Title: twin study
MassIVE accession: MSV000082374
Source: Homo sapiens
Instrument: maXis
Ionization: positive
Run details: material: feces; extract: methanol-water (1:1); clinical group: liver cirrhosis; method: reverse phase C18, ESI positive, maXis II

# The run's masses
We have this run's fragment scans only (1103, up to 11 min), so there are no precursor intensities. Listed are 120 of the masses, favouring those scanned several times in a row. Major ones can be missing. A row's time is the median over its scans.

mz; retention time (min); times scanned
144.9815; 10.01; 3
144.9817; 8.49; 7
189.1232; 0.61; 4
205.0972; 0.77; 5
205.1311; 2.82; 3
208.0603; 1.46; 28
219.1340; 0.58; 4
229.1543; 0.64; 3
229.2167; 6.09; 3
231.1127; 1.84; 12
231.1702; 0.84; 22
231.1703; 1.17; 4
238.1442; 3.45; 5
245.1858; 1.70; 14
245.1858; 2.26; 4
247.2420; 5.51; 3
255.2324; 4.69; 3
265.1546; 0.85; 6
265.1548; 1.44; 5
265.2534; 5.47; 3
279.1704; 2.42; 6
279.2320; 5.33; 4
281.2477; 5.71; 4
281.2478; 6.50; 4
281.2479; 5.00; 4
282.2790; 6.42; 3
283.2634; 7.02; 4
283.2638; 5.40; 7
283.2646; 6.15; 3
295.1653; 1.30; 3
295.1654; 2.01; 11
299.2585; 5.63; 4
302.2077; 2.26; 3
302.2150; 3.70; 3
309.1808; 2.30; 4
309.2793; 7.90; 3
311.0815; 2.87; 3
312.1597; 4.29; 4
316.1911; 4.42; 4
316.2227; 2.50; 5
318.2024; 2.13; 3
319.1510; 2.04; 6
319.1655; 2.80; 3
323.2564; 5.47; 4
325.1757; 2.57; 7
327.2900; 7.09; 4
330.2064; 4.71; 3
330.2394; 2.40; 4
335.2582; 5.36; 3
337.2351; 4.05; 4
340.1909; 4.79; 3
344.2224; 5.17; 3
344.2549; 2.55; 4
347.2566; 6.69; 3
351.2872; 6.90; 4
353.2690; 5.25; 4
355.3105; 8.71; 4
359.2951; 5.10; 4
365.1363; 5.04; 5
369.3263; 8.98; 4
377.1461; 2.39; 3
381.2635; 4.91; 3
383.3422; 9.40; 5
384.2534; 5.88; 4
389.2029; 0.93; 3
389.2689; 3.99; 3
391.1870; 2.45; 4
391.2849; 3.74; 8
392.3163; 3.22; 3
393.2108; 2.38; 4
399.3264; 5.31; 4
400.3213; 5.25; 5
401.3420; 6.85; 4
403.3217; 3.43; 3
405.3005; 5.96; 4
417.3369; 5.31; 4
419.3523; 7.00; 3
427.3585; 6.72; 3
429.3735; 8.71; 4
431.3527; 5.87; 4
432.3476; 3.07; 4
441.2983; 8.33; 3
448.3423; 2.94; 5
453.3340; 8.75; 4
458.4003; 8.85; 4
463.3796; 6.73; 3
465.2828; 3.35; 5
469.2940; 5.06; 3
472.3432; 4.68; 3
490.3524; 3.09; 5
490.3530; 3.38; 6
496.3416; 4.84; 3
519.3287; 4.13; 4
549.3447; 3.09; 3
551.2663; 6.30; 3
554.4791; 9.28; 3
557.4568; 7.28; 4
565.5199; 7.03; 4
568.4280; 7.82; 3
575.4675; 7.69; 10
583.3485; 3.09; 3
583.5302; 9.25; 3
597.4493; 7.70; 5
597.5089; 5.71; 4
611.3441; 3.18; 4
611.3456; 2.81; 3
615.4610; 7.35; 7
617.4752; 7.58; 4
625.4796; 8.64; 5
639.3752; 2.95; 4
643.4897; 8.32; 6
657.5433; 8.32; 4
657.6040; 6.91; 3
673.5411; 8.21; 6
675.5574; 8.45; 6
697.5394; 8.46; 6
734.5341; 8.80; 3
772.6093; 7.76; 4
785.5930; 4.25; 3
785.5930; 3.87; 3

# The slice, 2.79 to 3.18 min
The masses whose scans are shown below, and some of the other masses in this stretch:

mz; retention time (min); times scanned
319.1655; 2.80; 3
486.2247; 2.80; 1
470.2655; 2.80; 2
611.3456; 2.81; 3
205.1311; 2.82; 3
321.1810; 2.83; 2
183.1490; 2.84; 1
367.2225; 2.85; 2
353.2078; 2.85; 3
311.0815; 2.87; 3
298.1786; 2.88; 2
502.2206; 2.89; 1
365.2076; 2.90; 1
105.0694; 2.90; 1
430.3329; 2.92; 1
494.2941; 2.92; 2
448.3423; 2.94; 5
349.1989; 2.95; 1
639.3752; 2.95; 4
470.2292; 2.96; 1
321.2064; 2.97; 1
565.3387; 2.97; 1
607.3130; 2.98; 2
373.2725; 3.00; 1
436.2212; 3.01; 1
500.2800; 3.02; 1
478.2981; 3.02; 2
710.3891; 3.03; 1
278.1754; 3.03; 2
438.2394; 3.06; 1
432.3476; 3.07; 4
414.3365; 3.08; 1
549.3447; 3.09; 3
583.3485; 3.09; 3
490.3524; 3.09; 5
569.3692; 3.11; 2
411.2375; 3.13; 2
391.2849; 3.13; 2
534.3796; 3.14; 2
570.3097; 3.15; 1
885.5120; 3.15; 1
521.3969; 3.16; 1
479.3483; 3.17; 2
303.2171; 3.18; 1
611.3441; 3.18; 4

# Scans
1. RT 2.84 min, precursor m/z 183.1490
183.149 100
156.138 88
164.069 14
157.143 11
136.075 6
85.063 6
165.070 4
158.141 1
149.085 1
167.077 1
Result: Ion C10H19N2O+, likely [M+H]+ of C10H18N2O; structure open. A better scan would help confirm this. (p = 0.91).
Annotated peaks: 183.149 C10H19N2O+ (precursor); 156.138 C9H18NO+ (HCN lost)

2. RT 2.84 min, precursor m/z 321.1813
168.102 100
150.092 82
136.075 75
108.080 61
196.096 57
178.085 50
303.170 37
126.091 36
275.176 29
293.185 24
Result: Ion C17H25N2O4+, likely [M+H]+ of C17H24N2O4; structure open. A better scan would help confirm this. (p = 0.81).
Annotated peaks: 303.170 C17H23N2O3+ (H2O lost); 293.185 C16H25N2O3+ (CO lost); 275.176 C16H23N2O2+ (CH2O2 lost); 196.096 C10H14NO3+ (C7H11NO lost); 178.085 C10H12NO2+ (C7H13NO2 lost); 168.102 C9H14NO2+ (C8H11NO2 lost); 150.092 C9H12NO+ (C8H13NO3 lost); 136.075 C8H10NO+ (C9H15NO3 lost); 126.091 C7H12NO+ (C10H13NO3 lost); 108.080 C7H10N+

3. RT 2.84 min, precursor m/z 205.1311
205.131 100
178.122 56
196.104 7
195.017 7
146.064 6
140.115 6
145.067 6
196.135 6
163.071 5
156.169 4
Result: Appears at about the same time as scan 1, and the two masses fit one molecule, C10H18N2O, as [M+H]+ there and [M+Na]+ here. That would make the ion C10H18N2NaO+.

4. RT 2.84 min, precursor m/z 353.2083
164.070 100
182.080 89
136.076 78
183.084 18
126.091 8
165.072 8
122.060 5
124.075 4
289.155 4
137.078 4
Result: Ion formula probably C18H29N2O5+. (p = 0.71).
Annotated peaks: 289.155 C16H21N2O3+; 182.080 C9H12NO3+ (C9H17NO2 lost); 164.070 C9H10NO2+ (C9H19NO3 lost); 136.076 C8H10NO+; 126.091 C7H12NO+; 124.075 C7H10NO+; 122.060 C7H8NO+

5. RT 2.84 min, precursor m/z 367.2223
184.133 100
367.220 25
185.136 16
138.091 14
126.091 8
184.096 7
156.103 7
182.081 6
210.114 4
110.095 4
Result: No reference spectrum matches. Candidate ion formulas, none certain: C19H31N2O5+, score 0.88. If right, neutral C19H30N2O5, [M+H]+. If C19H31N2O5+: fragment formulas: 184.133 C10H18NO2+, 184.096 C9H14NO3+, 182.081 C9H12NO3+, 156.103 C8H14NO2+, 138.091 C8H12NO+, 126.091 C7H12NO+.

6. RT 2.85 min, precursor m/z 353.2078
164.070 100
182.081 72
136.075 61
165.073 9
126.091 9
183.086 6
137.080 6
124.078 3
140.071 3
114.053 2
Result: Ion formula probably C18H29N2O5+. (p = 0.71).
Annotated peaks: 182.081 C9H12NO3+ (C9H17NO2 lost); 164.070 C9H10NO2+ (C9H19NO3 lost); 136.075 C8H10NO+; 126.091 C7H12NO+

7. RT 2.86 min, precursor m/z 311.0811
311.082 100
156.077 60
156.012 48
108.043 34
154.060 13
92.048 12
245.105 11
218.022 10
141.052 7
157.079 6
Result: Likely Sulfadimethoxine, COc1cc(NS(=O)(=O)c2ccc(N)cc2)nc(OC)n1 (C12H14N4O4S, [M+H]+). (p = 0.77). Likely class: Benzene and substituted derivatives.
Chance of each structure for C12H14N4O4S [M+H]+: Sulfadimethoxine, COc1cc(NS(=O)(=O)c2ccc(N)cc2)nc(OC)n1, p=77%; sulphamoprine, COc1cc(OC)nc(NS(=O)(=O)c2ccc(N)cc2)n1, p=9%; Sulfadoxine, COc1ncnc(NS(=O)(=O)c2ccc(N)cc2)c1OC, p=5%; not listed, p=9%
Annotated peaks: 311.082 C12H15N4O4S+ (precursor); 218.022 C6H8N3O4S+ (C6H7N lost); 156.077 C6H10N3O2+ (C6H5NO2S lost); 154.060 C6H8N3O2+ (C6H7NO2S lost); 141.052 C5H7N3O2+•; 108.043 C6H6NO+; 92.048 C6H6N+

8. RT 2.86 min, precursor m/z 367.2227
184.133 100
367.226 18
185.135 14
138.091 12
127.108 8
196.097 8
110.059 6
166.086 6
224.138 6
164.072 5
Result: Ion formula probably C19H31N2O5+. (p = 0.61).
Annotated peaks: 367.226 C19H31N2O5+ (precursor); 196.097 C10H14NO3+ (C9H17NO2 lost); 184.133 C10H18NO2+ (C9H13NO3 lost); 166.086 C9H12NO2+; 138.091 C8H12NO+

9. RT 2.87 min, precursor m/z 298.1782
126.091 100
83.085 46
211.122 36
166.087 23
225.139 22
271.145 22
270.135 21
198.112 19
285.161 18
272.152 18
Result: Ion formula probably C19H24NO2+. A better scan would help confirm this. Some main peaks are unassigned, so the spectrum may be mixed.

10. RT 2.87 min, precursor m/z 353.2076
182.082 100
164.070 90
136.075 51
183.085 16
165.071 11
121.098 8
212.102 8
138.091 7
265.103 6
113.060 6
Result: Ion C18H29N2O5+, likely [M+H]+ of C18H28N2O5; structure open. A better scan would help confirm this. (p = 0.71).
Annotated peaks: 182.082 C9H12NO3+ (C9H17NO2 lost); 164.070 C9H10NO2+ (C9H19NO3 lost); 138.091 C8H12NO+; 136.075 C8H10NO+; 113.060 C6H9O2+

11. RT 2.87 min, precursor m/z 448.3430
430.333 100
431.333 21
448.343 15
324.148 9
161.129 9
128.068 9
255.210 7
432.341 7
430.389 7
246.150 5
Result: Ion formula probably C27H46NO4+. (p = 0.82). Likely class: Steroids and steroid derivatives.
Annotated peaks: 448.343 C27H46NO4+ (precursor); 430.333 C27H44NO3+ (H2O lost); 255.210 C19H27+ (C8H19NO4 lost)

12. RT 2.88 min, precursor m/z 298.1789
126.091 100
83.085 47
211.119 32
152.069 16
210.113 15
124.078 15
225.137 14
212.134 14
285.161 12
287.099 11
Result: Ion formula probably C19H24NO2+. A better scan would help confirm this.

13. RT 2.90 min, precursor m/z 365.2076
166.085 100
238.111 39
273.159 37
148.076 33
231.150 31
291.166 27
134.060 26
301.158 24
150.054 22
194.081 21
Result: Ion formula probably C19H29N2O5+. A better scan would help confirm this. (p = 0.73).
Annotated peaks: 273.159 C16H21N2O2+ (C3H8O3 lost); 194.081 C10H12NO3+ (C9H17NO2 lost); 166.085 C9H12NO2+ (C10H17NO3 lost); 150.054 C8H8NO2+; 148.076 C9H10NO+; 134.060 C8H8NO+

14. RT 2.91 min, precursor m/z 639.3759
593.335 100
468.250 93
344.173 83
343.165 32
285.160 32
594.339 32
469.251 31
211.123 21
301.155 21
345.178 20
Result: Ion C35H51N4O7+, likely [M+H]+ of C35H50N4O7; structure open. (p = 0.87). Likely class: Tetrapyrroles and derivatives. A better scan would help confirm this.
Annotated peaks: 593.335 C33H45N4O6+ (C2H6O lost); 468.250 C26H34N3O5+ (C9H17NO2 lost); 344.173 C22H22N3O+; 343.165 C19H23N2O4+; 301.155 C17H21N2O3+; 285.160 C17H21N2O2+; 211.123 C14H15N2+

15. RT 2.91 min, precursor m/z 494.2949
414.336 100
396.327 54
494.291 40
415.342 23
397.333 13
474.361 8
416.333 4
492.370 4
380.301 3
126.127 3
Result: Ion C27H44NO5S+, likely [M+H]+ of C27H43NO5S; structure open. (p = 0.78).
Annotated peaks: 494.291 C27H44NO5S+ (precursor); 414.336 C27H44NO2+ (SO3 lost); 396.327 C27H42NO+ (H2O4S lost)

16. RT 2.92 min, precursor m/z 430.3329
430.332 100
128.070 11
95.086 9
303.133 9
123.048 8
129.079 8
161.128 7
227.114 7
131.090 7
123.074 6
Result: Ion formula probably C27H44NO3+. A better scan would help confirm this.

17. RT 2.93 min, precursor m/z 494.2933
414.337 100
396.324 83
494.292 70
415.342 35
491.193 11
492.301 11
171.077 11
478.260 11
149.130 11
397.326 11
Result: Ion formula probably C27H44NO5S+. (p = 0.80).
Annotated peaks: 494.292 C27H44NO5S+ (precursor); 478.260 C26H40NO5S+ (CH4 lost); 414.337 C27H44NO2+ (SO3 lost); 396.324 C27H42NO+ (H2O4S lost)

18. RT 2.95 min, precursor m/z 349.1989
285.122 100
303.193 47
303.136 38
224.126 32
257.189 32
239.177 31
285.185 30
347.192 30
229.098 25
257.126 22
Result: Ion formula C20H29O5+; adduct and structure open. A better scan would help confirm this. Some main peaks are unassigned, so the spectrum may be mixed.

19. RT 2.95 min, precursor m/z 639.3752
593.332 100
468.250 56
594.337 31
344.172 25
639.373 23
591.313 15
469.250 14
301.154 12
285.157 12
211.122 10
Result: Ion C35H51N4O7+, likely [M+H]+ of C35H50N4O7; structure open. (p = 0.75).
Annotated peaks: 639.373 C35H51N4O7+ (precursor); 593.332 C33H45N4O6+ (C2H6O lost); 591.313 C33H43N4O6+; 468.250 C26H34N3O5+ (C9H17NO2 lost); 344.172 C19H24N2O4+•; 301.154 C17H21N2O3+; 285.157 C17H21N2O2+; 211.122 C14H15N2+

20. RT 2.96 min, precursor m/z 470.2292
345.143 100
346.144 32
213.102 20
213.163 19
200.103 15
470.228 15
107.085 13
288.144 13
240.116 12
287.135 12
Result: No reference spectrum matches. No formula scored well. Fragments with one fitting formula: 107.085 C8H11+.

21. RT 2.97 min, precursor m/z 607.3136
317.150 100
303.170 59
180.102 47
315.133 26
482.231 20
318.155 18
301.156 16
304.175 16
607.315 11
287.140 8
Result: Ion formula probably C33H43N4O7+. A better scan would help confirm this. (p = 0.70).
Annotated peaks: 607.315 C33H43N4O7+ (precursor); 482.231 C31H32NO4+; 317.150 C17H21N2O4+; 315.133 C17H19N2O4+; 303.170 C17H23N2O3+; 301.156 C17H21N2O3+; 287.140 C16H19N2O3+; 180.102 C10H14NO2+

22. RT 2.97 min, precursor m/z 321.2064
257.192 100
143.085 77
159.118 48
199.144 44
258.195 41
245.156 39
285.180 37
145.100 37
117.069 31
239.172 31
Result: Ion formula C19H29O4+; adduct and structure open. A better scan would help confirm this.

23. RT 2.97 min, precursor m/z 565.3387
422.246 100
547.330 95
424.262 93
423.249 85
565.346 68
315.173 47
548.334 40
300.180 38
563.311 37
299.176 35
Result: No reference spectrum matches. Candidate ion formulas, none certain: C32H45N4O5+, score 0.10. Precursor loses H2O to 547.330.

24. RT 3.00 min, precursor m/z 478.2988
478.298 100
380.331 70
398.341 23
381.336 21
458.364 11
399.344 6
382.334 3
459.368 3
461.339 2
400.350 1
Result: Ion formula probably C27H44NO4S+. (p = 0.63). Likely class: Steroids and steroid derivatives.
Annotated peaks: 478.298 C27H44NO4S+ (precursor); 398.341 C27H44NO+ (SO3 lost); 380.331 C27H42N+ (H2O4S lost)

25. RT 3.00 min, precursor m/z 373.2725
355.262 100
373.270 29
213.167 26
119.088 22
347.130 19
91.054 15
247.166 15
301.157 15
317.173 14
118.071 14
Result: Ion formula probably C24H37O3+. Some main peaks are unassigned, so the spectrum may be mixed.

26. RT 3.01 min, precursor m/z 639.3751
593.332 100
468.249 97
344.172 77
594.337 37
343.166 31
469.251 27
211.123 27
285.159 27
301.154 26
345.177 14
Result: Ion C35H51N4O7+, likely [M+H]+ of C35H50N4O7; structure open. (p = 0.89). Likely class: Tetrapyrroles and derivatives.
Annotated peaks: 593.332 C33H45N4O6+ (C2H6O lost); 468.249 C26H34N3O5+ (C9H17NO2 lost); 344.172 C19H24N2O4+•; 343.166 C19H23N2O4+; 301.154 C17H21N2O3+; 285.159 C17H21N2O2+; 211.123 C14H15N2+

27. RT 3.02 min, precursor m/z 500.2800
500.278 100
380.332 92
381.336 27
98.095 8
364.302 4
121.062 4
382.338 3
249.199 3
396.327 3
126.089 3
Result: Ion formula probably C27H43NNaO4S+.

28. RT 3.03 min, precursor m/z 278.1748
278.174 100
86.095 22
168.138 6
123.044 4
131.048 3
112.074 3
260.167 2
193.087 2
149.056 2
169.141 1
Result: Ion C16H24NO3+, likely [M+H]+ of C16H23NO3; structure open. A better scan would help confirm this. (p = 0.79).
Annotated peaks: 278.174 C16H24NO3+ (precursor); 193.087 C11H13O3+ (C5H11N lost); 168.138 C10H18NO+ (C6H6O2 lost); 131.048 C9H7O+ (C7H17NO2 lost); 123.044 C7H7O2+ (C9H17NO lost); 86.095 C5H12N+ (C11H12O3 lost)

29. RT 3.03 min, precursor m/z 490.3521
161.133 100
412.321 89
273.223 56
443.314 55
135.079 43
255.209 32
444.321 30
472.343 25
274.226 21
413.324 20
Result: Ion C29H48NO5+, likely [M+H]+ of C29H47NO5; structure open. (p = 0.90). Likely class: Steroids and steroid derivatives.
Chance of each structure for C29H47NO5 [M+H]+: CC(=O)OC1CC(CO)CNC12OC1CC3C4CCC5CC(O)CCC5(C)C4CCC3(C)C1C2C (in silico), p=10%; not listed, p=90%
Annotated peaks: 472.343 C29H46NO4+ (H2O lost); 444.321 C28H44O4+•; 443.314 C28H43O4+ (CH5NO lost); 412.321 C27H42NO2+ (C2H6O3 lost); 255.209 C19H27+; 161.133 C12H17+; 135.079 C9H11O+

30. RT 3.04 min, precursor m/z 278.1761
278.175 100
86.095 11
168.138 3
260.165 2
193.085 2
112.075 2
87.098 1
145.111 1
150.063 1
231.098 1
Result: Ion C16H24NO3+, likely [M+H]+ of C16H23NO3; structure open. (p = 0.80).
Chance of each structure for C16H23NO3 [M+H]+: O=C(CCCCc1ccc(O)c(O)c1)N1CCCCC1, p=32%; not listed, p=68%
Annotated peaks: 278.175 C16H24NO3+ (precursor); 260.165 C16H22NO2+ (H2O lost); 193.085 C11H13O3+ (C5H11N lost); 168.138 C10H18NO+ (C6H6O2 lost); 112.075 C6H10NO+ (C10H14O2 lost); 86.095 C5H12N+ (C11H12O3 lost)

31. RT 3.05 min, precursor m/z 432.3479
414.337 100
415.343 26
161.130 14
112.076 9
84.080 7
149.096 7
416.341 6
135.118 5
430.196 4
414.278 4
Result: Tentatively CC1CNC2C(C)C3C(CC4C5CCC6CC(O)CCC6(C)C5CCC43C)OC2(O)C1 or a related isomer (C27H45NO3, [M+H]+). (p = 0.50). Likely class: Steroids and steroid derivatives.
Chance of each structure for C27H45NO3 [M+H]+: CC1CNC2C(C)C3C(CC4C5CCC6CC(O)CCC6(C)C5CCC43C)OC2(O)C1, p=35%; CC1CNC2(CC1O)OC1CC3C4CCC5CC(O)CCC5(C)C4CCC3(C)C1C2C, p=6%; Peimine, CC1CCC2N(C1)CC1C3CC4C(CC(O)C5CC(O)CCC54C)C3CCC1C2(C)O, p=3%; not listed, p=56%
Annotated peaks: 414.337 C27H44NO2+ (H2O lost); 149.096 C10H13O+; 112.076 C6H10NO+; 84.080 C5H10N+

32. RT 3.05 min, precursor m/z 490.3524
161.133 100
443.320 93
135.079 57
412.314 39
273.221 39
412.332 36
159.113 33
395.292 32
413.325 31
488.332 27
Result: Ion formula probably C29H48NO5+. Some main peaks are unassigned, so the spectrum may be mixed.

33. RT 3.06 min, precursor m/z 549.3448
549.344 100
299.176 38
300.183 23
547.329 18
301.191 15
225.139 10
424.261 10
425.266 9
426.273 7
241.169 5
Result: Ion C32H45N4O4+, likely [M+H]+ of C32H44N4O4; structure open. A better scan would help confirm this. (p = 0.73).
Annotated peaks: 549.344 C32H45N4O4+ (precursor); 426.273 C25H36N3O3+ (C7H9NO lost); 425.266 C27H37O4+ (C5H8N4 lost); 424.261 C30H34NO+; 301.191 C18H25N2O2+; 300.183 C18H24N2O2+•; 299.176 C18H23N2O2+; 241.169 C16H21N2+; 225.139 C15H17N2+

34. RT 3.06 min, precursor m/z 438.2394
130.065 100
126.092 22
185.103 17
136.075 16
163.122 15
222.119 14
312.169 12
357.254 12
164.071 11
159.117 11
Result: Ion formula probably C25H32N3O4+. A better scan would help confirm this. (p = 0.68).
Annotated peaks: 312.169 C18H22N3O2+ (C7H10O2 lost); 164.071 C9H10NO2+; 163.122 C10H15N2+; 159.117 C12H15+; 136.075 C8H10NO+; 130.065 C9H8N+; 126.092 C7H12NO+

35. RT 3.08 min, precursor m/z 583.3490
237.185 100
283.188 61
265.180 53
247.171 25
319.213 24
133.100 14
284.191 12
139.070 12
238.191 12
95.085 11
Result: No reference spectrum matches. No formula scored well. Fragments with one fitting formula: 95.085 C7H11+.

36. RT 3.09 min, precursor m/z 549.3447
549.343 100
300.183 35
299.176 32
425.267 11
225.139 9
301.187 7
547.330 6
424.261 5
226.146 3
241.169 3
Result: Ion C32H45N4O4+, likely [M+H]+ of C32H44N4O4; structure open. (p = 0.87). Likely class: Tetrapyrroles and derivatives. A better scan would help confirm this.
Annotated peaks: 549.343 C32H45N4O4+ (precursor); 425.267 C27H37O4+ (C5H8N4 lost); 300.183 C18H24N2O2+•; 299.176 C18H23N2O2+; 241.169 C16H21N2+; 225.139 C15H17N2+

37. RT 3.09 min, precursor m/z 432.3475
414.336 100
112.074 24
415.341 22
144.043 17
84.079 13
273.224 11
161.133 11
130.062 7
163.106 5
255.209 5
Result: Ion formula C27H46NO3+; adduct and structure open. A better scan would help confirm this. (p = 0.97).
Annotated peaks: 414.336 C27H44NO2+ (H2O lost); 255.209 C19H27+ (C8H19NO3 lost)

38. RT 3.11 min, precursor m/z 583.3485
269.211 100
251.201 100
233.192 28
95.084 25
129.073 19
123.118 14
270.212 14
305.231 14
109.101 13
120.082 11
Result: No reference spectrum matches. No formula scored well. Fragments with one fitting formula: 109.101 C8H13+, 95.084 C7H11+.

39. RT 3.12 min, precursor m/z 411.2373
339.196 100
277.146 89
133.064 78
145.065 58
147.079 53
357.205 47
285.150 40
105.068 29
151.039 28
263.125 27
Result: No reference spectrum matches. No formula scored well. Precursor loses 3 H2O to 357.205.

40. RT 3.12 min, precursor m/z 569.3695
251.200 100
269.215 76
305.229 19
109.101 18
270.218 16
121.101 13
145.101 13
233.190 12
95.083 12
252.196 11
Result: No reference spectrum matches. No formula scored well. Fragments with one fitting formula: 145.101 C11H13+, 121.101 C9H13+, 109.101 C8H13+.

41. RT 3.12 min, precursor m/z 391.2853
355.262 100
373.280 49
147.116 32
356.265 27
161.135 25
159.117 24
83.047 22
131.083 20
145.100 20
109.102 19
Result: Ion formula C24H39O4+; adduct and structure open.

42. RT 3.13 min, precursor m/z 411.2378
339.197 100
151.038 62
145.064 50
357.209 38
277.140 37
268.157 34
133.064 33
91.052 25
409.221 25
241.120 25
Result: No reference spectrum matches. No formula scored well.

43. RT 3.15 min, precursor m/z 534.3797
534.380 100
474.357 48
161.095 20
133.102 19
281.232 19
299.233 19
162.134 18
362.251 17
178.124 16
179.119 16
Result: Ion formula probably C31H52NO6+.

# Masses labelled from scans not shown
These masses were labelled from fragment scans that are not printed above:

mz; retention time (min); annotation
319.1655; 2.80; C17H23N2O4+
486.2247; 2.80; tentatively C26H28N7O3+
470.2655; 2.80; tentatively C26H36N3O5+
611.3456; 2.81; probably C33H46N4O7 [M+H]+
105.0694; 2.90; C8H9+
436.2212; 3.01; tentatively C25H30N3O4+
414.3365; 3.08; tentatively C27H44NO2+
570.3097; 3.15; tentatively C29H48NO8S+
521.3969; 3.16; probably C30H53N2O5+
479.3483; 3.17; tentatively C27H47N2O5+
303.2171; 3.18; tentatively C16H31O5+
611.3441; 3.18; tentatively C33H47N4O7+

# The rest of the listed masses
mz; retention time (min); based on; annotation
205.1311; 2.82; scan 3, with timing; probably [M+Na]+ of the molecule that gives 183.1490 (C10H18N2O)
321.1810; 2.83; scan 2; probably C17H24N2O4 [M+H]+
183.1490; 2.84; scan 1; probably C10H18N2O [M+H]+
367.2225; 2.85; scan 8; tentatively C19H31N2O5+
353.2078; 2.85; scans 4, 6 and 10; probably C18H28N2O5 [M+H]+
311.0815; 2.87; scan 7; likely Sulfadimethoxine, C12H14N4O4S [M+H]+, often an added standard
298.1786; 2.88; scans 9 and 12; tentatively C19H24NO2+ (the spectrum may be mixed)
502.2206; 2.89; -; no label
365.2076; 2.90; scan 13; tentatively C19H29N2O5+
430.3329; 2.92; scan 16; tentatively C27H44NO3+
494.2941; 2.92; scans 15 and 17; probably C27H43NO5S [M+H]+
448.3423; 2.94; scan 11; tentatively C27H46NO4+
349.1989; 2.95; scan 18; probably C20H29O5+ (the spectrum may be mixed)
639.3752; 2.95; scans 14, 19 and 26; probably C35H50N4O7 [M+H]+
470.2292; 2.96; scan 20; no label
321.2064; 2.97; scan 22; probably C19H29O4+
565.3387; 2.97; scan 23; no label
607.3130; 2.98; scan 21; tentatively C33H43N4O7+
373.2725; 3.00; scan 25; tentatively C24H37O3+ (the spectrum may be mixed)
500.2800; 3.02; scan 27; tentatively C27H43NNaO4S+
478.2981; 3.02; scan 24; tentatively C27H44NO4S+
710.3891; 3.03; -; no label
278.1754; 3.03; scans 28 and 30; probably C16H23NO3 [M+H]+
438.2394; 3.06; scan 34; tentatively C25H32N3O4+
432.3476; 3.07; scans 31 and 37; tentatively CC1CNC2C(C)C3C(CC4C5CCC6CC(O)CCC6(C)C5CCC43C)OC2(O)C1 or an isomer, C27H45NO3 [M+H]+
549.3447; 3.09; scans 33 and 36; probably C32H44N4O4 [M+H]+
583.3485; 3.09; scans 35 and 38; no label
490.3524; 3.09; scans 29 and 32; probably C29H47NO5 [M+H]+
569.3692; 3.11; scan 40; no label
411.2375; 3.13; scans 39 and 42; no label
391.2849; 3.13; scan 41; probably C24H39O4+
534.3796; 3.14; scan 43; tentatively C31H52NO6+
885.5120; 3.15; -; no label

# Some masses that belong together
- At 2.84 min, 2 masses probably come from one molecule, C10H18N2O: 183.1490 [M+H]+ and 205.1311 [M+Na]+.